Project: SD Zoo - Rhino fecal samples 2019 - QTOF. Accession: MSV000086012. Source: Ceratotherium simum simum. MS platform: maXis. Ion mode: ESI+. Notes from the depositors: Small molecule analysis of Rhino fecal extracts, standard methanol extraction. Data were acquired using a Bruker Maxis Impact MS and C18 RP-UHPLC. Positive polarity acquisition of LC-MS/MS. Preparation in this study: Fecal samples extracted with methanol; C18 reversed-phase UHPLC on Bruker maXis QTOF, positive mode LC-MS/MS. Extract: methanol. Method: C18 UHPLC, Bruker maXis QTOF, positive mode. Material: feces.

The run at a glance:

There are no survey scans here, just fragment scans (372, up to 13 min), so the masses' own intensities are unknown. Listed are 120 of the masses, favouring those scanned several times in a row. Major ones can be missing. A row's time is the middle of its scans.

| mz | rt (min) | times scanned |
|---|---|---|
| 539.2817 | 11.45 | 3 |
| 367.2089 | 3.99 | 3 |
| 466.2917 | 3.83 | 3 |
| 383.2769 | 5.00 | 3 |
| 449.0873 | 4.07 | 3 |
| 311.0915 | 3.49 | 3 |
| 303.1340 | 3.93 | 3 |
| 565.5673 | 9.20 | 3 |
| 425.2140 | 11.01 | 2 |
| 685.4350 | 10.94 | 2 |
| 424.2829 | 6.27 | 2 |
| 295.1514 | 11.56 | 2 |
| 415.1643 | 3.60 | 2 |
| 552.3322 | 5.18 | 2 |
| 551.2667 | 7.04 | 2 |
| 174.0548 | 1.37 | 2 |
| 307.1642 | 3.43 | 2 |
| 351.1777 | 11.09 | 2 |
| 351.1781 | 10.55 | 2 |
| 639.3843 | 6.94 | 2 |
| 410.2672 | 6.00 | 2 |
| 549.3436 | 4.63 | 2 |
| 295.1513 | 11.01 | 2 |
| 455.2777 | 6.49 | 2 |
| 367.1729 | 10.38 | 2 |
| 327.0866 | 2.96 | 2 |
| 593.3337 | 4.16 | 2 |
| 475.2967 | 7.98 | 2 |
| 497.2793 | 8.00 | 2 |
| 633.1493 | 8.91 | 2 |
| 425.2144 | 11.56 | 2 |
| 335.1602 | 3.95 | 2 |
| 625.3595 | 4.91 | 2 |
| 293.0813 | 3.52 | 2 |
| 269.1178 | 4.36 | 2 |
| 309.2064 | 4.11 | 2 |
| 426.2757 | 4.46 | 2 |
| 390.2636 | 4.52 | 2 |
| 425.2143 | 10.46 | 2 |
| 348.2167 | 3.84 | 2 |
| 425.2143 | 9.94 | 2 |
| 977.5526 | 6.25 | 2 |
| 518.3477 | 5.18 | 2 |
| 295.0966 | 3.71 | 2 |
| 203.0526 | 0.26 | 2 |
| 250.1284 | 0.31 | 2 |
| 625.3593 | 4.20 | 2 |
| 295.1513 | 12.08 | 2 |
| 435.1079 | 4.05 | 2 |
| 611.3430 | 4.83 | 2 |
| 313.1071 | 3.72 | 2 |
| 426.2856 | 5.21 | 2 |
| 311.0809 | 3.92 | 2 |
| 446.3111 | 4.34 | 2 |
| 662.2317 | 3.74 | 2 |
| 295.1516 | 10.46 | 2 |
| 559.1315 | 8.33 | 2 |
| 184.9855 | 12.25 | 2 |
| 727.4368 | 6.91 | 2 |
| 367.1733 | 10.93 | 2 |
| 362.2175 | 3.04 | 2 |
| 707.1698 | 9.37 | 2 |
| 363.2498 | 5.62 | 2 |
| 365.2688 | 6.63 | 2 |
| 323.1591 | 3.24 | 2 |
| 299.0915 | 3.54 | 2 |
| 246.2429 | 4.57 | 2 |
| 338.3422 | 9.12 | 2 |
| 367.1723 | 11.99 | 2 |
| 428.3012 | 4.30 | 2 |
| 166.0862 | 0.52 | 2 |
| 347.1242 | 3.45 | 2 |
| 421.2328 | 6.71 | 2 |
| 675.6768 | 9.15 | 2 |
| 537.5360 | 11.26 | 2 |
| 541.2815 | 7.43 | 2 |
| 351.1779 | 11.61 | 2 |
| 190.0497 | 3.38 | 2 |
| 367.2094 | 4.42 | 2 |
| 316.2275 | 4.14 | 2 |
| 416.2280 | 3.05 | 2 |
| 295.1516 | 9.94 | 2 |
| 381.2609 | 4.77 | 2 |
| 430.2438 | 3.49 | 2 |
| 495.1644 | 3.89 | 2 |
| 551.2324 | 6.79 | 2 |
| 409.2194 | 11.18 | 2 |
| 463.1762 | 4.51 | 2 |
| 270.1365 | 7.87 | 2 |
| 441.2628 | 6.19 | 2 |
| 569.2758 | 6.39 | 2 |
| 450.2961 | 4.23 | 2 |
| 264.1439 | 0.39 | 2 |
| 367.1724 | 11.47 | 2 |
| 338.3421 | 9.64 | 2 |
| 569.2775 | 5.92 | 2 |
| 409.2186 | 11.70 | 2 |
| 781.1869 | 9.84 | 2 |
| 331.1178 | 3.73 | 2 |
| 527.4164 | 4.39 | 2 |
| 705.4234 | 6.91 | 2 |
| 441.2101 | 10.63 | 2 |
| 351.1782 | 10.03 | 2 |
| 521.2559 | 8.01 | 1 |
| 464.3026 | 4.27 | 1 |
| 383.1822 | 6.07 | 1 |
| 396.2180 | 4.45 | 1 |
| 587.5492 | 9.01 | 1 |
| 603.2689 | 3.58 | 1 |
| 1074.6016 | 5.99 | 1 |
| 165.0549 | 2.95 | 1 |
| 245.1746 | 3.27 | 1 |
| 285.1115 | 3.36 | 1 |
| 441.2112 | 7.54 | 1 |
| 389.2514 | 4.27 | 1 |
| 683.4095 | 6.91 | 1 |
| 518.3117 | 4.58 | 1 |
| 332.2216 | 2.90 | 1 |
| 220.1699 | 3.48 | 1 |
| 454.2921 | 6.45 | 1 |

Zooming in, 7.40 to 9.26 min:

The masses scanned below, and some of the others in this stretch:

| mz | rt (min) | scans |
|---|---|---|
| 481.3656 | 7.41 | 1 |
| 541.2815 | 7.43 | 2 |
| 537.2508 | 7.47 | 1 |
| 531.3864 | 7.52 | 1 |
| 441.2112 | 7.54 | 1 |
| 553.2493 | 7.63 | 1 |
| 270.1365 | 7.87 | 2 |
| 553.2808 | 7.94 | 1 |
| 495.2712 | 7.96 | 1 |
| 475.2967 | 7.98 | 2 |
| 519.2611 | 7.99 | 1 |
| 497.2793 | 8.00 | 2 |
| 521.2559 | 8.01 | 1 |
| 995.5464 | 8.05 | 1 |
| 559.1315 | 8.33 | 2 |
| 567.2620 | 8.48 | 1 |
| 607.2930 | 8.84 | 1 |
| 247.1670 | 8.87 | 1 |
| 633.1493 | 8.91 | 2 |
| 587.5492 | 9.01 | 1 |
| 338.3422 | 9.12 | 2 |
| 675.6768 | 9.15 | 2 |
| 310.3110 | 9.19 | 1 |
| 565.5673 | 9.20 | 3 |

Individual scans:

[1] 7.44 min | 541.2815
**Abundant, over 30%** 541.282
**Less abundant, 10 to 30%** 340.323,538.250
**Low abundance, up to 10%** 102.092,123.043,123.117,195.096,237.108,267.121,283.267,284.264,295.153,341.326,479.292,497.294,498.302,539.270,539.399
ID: Low-mass fragments fit 123.117 C9H15+, 102.092 C5H12NO+.

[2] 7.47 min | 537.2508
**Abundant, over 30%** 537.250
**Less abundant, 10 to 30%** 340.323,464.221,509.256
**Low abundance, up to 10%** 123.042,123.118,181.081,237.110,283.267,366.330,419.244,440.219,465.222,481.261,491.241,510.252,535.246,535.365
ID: Ion C32H33N4O4+, likely [M+H]+ of C32H32N4O4; structure open. This scan alone may not settle the call.
Assigned peaks:
- 123.042: C5H5N3O+•
- 123.118: C9H15+
- 237.110: C11H15N3O3+•
- 440.219: C27H28N4O2+•
- 464.221: C31H30NO3+ (CH3N3O lost)
- 481.261: C30H33N4O2+ (C2O2 lost)
- 491.241: C31H31N4O2+ (CH2O2 lost)
- 509.256: C31H33N4O3+ (CO lost)
Candidates for C32H32N4O4 [M+H]+, with the chance of each:
- C=Cc1c(C)c2cc3nc(cc4[nH]c(cc5nc(cc1[nH]2)C(C)=C5CC)c(C)c4C(=O)O)C(CCC(=O)O)=C3C, p=0.08
- CCC1=C(C)C2=CC3=NC(=CC4=NC(=CC5=NC(=CC1=N2)C(C)=C5)C(C)=C4CCC(=O)O)C(CCC(=O)O)=C3C, p=0.04
- none of these, p=0.88

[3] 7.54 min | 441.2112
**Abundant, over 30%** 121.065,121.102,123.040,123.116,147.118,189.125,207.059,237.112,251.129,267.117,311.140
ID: Ion formula C20H34NaO9+; adduct and structure open. This scan alone may not settle the call.

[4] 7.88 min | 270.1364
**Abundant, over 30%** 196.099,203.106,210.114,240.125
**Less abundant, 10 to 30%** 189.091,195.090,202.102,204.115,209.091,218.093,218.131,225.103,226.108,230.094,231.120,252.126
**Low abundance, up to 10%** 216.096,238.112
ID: Formula candidates: C12H21N3O2P+ 0.12. Losses from the precursor: H2O to 252.126, CH2O to 240.125, C2H4O2 to 210.114.

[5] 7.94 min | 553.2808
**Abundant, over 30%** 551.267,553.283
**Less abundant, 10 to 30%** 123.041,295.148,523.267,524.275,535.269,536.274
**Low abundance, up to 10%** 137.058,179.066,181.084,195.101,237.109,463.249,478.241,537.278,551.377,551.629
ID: Losses from the precursor: H2O to 535.269.

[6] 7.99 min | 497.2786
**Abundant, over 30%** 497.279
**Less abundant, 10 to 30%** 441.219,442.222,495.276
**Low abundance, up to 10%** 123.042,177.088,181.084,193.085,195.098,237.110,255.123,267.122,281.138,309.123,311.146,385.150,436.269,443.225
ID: Best ion formula, uncertain: C24H41N4O5S+. This scan alone may not settle the call.

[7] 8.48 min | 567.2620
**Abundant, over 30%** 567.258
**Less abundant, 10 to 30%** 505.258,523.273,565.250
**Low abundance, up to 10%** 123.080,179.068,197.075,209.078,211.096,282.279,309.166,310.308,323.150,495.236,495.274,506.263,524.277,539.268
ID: Losses from the precursor: CO to 539.268, CO2 to 523.273. Low-mass fragments fit 123.080 C8H11O+.

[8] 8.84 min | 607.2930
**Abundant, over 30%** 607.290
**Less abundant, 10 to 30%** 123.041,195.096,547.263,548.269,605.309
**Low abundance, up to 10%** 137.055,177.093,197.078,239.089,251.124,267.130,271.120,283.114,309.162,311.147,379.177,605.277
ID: Best ion formula, uncertain: C36H39N4O5+. This scan alone may not settle the call.

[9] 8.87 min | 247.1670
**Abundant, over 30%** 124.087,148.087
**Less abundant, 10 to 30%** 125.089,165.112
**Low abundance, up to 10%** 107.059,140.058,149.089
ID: Best ion formula, uncertain: C12H19N6+.
Assigned peaks:
- 124.087: C6H10N3+
- 148.087: C8H10N3+ (C4H9N3 lost)

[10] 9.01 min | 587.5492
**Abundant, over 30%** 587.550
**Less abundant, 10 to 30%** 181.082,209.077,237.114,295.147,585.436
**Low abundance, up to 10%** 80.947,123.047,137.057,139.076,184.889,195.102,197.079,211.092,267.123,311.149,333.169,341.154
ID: Best ion formula, uncertain: C36H72N2NaO2+. Another ion of the same compound would help confirm this.

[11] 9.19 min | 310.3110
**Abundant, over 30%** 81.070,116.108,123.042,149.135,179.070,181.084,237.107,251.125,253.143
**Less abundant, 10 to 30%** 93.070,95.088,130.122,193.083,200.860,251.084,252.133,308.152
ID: Best ion formula, uncertain: C20H40NO+. This scan alone may not settle the call. Much of the strong signal is not assigned to this ion.

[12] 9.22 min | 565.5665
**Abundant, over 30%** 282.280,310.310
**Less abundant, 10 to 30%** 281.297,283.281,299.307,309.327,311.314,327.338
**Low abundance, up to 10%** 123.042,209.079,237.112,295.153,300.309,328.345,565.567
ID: Ion formula C36H73N2O2+; adduct and structure open. This scan alone may not settle the call.

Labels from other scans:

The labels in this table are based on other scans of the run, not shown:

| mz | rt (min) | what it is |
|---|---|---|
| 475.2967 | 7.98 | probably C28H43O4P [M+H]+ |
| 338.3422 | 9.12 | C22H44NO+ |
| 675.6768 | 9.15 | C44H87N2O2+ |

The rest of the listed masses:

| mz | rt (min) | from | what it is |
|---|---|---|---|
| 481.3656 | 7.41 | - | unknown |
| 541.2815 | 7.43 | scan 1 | unknown |
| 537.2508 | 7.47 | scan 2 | probably C32H32N4O4 [M+H]+ |
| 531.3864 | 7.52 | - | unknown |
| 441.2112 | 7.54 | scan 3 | probably C20H34NaO9+ |
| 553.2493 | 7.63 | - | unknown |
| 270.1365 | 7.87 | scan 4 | unknown |
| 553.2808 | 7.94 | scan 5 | unknown |
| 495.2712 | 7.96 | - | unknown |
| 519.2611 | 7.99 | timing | probably [M+2Na-H]+ of the molecule that gives 475.2967 (C28H43O4P) |
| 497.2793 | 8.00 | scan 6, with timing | tentatively C24H41N4O5S+, though it may just be [M+Na]+ of the molecule that gives 475.2967 (C28H43O4P) |
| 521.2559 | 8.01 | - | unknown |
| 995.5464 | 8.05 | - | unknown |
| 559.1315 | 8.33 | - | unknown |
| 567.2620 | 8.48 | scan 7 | unknown |
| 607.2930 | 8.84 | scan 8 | tentatively C36H39N4O5+ |
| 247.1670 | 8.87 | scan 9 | tentatively C12H19N6+ |
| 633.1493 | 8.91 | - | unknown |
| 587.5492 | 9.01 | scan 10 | tentatively C36H72N2NaO2+ |
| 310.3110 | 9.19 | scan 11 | tentatively C20H40NO+ (the spectrum may be mixed) |
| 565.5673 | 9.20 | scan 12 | probably C36H73N2O2+ |

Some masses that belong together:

- At 7.98 min, 2 masses probably come from one molecule, C28H43O4P: 475.2967 [M+H]+ and 519.2611 [M+2Na-H]+.